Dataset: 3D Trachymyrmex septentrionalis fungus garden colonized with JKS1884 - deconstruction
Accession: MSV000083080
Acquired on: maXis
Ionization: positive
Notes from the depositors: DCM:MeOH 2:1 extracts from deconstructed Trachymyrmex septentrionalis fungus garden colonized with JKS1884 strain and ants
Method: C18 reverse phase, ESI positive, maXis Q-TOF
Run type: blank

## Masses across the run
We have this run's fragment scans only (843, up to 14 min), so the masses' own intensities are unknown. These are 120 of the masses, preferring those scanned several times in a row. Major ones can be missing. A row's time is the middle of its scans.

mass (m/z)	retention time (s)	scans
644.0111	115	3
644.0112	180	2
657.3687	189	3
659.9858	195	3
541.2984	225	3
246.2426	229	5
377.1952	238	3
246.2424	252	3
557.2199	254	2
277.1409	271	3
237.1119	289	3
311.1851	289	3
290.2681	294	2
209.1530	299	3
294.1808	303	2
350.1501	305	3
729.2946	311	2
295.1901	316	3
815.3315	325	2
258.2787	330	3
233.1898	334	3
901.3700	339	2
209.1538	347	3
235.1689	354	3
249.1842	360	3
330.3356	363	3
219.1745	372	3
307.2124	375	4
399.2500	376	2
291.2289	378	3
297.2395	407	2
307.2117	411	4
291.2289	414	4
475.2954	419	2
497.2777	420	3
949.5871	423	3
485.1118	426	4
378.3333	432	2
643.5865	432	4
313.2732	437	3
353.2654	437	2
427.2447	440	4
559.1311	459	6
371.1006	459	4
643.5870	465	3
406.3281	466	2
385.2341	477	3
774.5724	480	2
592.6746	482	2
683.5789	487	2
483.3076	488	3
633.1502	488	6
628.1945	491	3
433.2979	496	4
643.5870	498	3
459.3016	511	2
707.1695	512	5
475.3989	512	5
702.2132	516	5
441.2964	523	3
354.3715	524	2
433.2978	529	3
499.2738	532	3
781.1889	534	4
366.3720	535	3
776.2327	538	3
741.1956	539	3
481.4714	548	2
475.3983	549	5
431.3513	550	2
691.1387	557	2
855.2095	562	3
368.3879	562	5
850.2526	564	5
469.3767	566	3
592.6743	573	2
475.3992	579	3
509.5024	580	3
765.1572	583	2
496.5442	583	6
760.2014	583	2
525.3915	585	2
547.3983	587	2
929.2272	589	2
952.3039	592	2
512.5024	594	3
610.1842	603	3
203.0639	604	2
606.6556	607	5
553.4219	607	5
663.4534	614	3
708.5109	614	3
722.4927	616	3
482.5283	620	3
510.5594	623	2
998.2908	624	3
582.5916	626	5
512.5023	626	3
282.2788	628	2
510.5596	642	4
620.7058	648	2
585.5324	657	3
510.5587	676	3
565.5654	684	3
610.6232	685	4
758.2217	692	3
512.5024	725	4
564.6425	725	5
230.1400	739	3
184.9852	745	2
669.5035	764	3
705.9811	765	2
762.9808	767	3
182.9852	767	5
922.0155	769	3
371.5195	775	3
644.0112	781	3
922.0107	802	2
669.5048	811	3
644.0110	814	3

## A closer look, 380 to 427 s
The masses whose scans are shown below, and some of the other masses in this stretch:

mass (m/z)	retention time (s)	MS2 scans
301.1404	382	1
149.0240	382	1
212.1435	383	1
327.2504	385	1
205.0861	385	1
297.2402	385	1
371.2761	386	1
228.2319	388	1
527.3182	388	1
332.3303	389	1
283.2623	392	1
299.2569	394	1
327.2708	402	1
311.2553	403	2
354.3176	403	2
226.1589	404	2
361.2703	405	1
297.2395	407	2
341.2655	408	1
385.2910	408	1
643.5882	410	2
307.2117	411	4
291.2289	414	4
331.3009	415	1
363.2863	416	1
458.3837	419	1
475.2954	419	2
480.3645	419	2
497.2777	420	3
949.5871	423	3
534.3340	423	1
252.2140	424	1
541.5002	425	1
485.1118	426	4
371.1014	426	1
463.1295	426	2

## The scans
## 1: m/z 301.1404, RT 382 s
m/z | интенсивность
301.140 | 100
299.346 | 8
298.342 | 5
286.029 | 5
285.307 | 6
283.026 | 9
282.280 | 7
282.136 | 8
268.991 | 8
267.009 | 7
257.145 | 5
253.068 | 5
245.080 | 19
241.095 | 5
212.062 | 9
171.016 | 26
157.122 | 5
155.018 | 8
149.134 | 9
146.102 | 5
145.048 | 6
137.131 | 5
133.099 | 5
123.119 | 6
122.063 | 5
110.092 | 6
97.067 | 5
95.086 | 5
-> Ion formula probably C16H22NaO4+.

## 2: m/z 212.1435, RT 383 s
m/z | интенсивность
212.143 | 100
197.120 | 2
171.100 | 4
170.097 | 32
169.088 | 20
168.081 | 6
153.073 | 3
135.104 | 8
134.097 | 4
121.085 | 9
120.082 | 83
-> Tentatively N-phenyl-4-propan-2-ylaniline, CC(C)c1ccc(Nc2ccccc2)cc1 (C15H17N, [M+H]+). Estimated probability 0.67. Class: Benzene and substituted derivatives.
Peak formulas, by exact mass: 212.143 = C15H18N+ precursor; 170.097 = C12H12N+ (loss of C3H6); 169.088 = C12H11N+•; 168.081 = C12H10N+ (loss of C3H8); 135.104 = C9H13N+•; 134.097 = C9H12N+ (loss of C6H6); 120.082 = C8H10N+ (loss of C7H8)
Structure candidates for C15H17N [M+H]+, most likely first: N-phenyl-4-propan-2-ylaniline, CC(C)c1ccc(Nc2ccccc2)cc1: 0.67; something else: 0.33

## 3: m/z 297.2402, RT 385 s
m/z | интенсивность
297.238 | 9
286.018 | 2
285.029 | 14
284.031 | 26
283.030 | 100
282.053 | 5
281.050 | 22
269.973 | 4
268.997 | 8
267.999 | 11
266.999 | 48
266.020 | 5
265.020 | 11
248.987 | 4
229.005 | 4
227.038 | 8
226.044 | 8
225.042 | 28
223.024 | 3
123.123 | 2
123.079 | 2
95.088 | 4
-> Ion formula probably C18H33O3+. A better scan would help confirm this. Some main peaks are unassigned, so the spectrum may be mixed.

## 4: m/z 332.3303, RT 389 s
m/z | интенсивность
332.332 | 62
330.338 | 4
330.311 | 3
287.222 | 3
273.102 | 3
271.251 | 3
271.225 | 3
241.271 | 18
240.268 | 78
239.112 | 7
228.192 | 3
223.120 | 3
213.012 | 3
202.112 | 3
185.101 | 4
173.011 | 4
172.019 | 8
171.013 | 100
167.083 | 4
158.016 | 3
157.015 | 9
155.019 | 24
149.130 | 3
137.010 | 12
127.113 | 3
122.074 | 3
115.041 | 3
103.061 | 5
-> Ion formula probably C23H42N+. Some main peaks are unassigned, so the spectrum may be mixed.

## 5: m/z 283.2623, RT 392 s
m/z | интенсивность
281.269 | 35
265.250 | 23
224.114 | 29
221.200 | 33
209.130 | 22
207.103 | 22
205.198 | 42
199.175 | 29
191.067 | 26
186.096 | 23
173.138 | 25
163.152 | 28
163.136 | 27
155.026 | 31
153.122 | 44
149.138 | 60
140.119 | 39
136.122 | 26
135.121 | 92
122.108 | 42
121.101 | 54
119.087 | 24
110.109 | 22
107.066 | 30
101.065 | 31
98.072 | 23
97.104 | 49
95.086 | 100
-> The ion is C18H35O2+. Some main peaks are unassigned, so the spectrum may be mixed.

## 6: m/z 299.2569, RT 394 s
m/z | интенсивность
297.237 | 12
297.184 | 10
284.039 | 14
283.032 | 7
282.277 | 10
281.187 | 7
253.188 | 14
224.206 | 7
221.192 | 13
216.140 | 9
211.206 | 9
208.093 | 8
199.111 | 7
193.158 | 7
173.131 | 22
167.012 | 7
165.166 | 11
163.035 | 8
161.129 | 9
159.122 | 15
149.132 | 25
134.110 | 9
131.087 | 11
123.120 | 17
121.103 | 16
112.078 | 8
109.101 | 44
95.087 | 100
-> The ion is C18H35O3+. Some main peaks are unassigned, so the spectrum may be mixed.

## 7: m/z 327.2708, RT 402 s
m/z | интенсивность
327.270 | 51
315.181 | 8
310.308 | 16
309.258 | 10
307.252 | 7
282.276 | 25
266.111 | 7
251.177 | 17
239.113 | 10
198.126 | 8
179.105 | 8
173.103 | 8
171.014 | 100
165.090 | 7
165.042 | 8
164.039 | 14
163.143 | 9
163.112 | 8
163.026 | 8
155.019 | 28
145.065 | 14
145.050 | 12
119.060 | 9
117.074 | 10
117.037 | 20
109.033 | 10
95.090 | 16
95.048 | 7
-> Low-mass fragments fit 163.112 C11H15O+, 119.060 C7H7N2+.

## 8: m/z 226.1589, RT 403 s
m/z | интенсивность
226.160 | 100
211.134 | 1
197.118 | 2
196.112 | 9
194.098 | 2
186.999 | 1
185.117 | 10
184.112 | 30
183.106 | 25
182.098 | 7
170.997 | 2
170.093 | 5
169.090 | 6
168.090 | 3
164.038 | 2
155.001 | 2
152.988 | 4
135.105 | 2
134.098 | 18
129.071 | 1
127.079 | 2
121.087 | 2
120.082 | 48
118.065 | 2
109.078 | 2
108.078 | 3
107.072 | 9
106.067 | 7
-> Ion formula probably C16H20N+. This spectrum alone may not be enough to confirm it.

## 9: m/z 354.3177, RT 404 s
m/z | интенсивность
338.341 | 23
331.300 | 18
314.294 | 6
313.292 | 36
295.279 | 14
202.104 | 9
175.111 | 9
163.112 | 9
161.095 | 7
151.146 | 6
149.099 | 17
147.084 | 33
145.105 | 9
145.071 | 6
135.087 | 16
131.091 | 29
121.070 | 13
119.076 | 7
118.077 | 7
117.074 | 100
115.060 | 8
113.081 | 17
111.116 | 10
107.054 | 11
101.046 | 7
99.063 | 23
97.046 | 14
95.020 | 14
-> Low-mass fragments fit 111.116 C8H15+.

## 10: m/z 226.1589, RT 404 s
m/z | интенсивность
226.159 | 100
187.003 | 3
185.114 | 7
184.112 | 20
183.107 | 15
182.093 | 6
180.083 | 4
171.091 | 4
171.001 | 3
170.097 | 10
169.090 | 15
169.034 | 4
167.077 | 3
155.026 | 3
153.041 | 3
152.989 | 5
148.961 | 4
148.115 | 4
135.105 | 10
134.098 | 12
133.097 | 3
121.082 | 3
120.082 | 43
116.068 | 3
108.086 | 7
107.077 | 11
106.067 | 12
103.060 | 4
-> Ion formula probably C16H20N+. This spectrum alone may not be enough to confirm it.

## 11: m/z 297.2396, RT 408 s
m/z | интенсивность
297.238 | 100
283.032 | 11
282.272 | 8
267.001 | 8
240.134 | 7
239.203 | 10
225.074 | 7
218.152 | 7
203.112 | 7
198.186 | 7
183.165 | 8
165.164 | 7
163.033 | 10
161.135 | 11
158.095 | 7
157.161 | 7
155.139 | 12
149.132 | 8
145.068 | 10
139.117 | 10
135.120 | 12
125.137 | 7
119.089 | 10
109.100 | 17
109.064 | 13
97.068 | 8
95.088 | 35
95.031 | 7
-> No annotation.

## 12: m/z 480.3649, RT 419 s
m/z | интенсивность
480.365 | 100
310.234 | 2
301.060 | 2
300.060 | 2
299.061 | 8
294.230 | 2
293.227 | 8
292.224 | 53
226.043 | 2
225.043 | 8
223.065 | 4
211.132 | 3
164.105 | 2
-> Ion C26H51NNaO5+, likely [M+Na]+ of C26H51NO5; structure open. Estimated probability 0.92. Class: Fatty Acyls. Another ion of the same compound would help confirm this.
Peak formulas, by exact mass: 480.365 = C26H51NNaO5+ precursor; 292.224 = C16H31NNaO2+; 211.132 = C10H20NaO3+; 164.105 = C8H15NNaO+

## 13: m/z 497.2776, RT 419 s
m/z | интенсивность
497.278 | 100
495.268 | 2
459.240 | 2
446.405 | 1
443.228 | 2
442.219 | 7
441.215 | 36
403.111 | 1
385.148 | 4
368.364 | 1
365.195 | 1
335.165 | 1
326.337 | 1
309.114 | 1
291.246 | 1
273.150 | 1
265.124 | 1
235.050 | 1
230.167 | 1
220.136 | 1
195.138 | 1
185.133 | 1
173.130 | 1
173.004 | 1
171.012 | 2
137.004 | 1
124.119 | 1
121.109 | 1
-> Ion C28H43NaO4P+, likely [M+Na]+ of C28H43O4P; structure open. Estimated probability 0.84. Class: Organic phosphoric acids and derivatives. Another ion of the same compound would help confirm this.
Peak formulas, by exact mass: 497.278 = C28H43NaO4P+ precursor; 441.215 = C24H35NaO4P+ (loss of C4H8)

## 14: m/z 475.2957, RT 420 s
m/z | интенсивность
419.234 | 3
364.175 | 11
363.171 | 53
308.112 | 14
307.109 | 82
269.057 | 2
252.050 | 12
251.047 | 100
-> Elutes with scan 13, and the two masses fit one molecule, C28H43O4P, as [M+Na]+ there and [M+H]+ here. So this ion is probably C28H44O4P+.
Peak formulas, by exact mass: 363.171 = C20H28O4P+; 307.109 = C16H20O4P+; 251.047 = C12H12O4P+

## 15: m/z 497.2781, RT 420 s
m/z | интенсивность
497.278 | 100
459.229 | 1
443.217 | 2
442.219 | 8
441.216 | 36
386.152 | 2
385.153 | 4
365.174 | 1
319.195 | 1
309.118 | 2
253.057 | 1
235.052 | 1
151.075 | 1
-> Ion C28H43NaO4P+, likely [M+Na]+ of C28H43O4P; structure open. Estimated probability 0.84. Class: Organic phosphoric acids and derivatives. Another ion of the same compound would help confirm this.
Peak formulas, by exact mass: 497.278 = C28H43NaO4P+ precursor; 441.216 = C24H35NaO4P+ (loss of C4H8); 385.153 = C20H27NaO4P+

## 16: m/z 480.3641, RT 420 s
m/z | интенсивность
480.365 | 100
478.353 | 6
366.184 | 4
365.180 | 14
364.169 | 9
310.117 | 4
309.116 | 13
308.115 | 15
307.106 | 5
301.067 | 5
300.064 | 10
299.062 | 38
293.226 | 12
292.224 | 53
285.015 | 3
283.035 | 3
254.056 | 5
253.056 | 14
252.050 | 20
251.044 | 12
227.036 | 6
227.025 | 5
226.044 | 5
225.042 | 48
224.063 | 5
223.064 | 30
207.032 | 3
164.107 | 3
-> The ion is C26H51NNaO5+. Another ion of the same compound would help confirm this.

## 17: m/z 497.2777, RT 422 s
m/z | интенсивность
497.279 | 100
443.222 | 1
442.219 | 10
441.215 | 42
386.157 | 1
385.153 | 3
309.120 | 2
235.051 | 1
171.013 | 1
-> Ion C28H43NaO4P+, likely [M+Na]+ of C28H43O4P; structure open. Estimated probability 0.84. Class: Organic phosphoric acids and derivatives. Another ion of the same compound would help confirm this.
Peak formulas, by exact mass: 497.279 = C28H43NaO4P+ precursor; 441.215 = C24H35NaO4P+ (loss of C4H8); 385.153 = C20H27NaO4P+

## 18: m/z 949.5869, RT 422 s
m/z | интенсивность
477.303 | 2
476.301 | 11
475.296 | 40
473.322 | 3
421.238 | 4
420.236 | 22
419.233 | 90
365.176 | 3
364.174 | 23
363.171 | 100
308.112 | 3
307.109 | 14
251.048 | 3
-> Elutes with scan 13, and the two masses fit one molecule, C28H43O4P, as [M+Na]+ there and [2M+H]+ here. That would make the ion C56H87O8P2+.

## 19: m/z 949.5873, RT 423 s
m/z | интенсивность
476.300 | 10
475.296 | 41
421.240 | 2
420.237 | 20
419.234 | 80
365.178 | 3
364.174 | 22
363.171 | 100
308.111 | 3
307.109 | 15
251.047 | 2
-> Comes out with scan 13, and the two masses fit one molecule, C28H43O4P, as [M+Na]+ there and [2M+H]+ here. The ion is then C56H87O8P2+.

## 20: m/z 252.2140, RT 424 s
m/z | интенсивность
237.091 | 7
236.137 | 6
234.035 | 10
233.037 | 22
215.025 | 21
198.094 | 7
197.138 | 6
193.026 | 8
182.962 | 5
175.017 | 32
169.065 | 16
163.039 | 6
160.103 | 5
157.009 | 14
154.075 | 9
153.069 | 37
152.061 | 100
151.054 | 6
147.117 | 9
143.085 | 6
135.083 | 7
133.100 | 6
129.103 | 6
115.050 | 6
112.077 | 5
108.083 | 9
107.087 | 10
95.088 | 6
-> No confident match or formula.

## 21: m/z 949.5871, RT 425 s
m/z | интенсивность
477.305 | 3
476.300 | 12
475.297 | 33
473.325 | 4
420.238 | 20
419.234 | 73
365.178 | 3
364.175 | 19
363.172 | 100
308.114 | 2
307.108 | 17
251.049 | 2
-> Elutes with scan 13, and the two masses fit one molecule, C28H43O4P, as [M+Na]+ there and [2M+H]+ here. The ion is then C56H87O8P2+.
Peak formulas, by exact mass: 307.108 = C9H25O7P2+

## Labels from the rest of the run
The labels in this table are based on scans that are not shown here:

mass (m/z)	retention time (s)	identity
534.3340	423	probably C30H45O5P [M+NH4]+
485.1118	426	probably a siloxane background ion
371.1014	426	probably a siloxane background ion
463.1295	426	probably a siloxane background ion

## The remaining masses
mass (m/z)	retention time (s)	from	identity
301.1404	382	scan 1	tentatively C16H22NaO4+
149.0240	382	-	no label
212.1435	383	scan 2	tentatively N-phenyl-4-propan-2-ylaniline, C15H17N [M+H]+, usually a lab contaminant
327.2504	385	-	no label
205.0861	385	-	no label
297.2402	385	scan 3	tentatively C18H33O3+ (the spectrum may be mixed)
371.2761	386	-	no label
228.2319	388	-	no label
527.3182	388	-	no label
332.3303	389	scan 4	tentatively C23H42N+ (the spectrum may be mixed)
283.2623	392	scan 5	probably C18H35O2+ (the spectrum may be mixed)
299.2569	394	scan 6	probably C18H35O3+ (the spectrum may be mixed)
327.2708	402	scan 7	no label
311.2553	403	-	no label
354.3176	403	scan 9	no label
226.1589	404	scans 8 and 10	tentatively C16H20N+
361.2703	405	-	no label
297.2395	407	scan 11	no label
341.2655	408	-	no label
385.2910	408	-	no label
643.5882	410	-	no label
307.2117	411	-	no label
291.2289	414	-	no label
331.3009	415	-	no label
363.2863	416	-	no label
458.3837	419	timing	probably [M+H]+ of the molecule that gives 480.3645 (C26H51NO5)
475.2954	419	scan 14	probably C28H43O4P [M+H]+
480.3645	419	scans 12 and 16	probably C26H51NO5 [M+Na]+
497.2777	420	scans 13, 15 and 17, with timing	probably [M+Na]+ of the molecule that gives 475.2954 (C28H43O4P)
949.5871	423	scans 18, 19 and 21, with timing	probably [2M+H]+ of the molecule that gives 475.2954 (C28H43O4P)
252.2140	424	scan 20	no label
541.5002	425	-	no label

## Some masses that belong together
- At 419 s, 3 masses probably come from one molecule, C28H43O4P: 475.2954 [M+H]+, 497.2777 [M+Na]+ and 949.5871 [2M+H]+.
- At 419 s, 2 masses probably come from one molecule, C26H51NO5: 480.3645 [M+Na]+ and 458.3837 [M+H]+.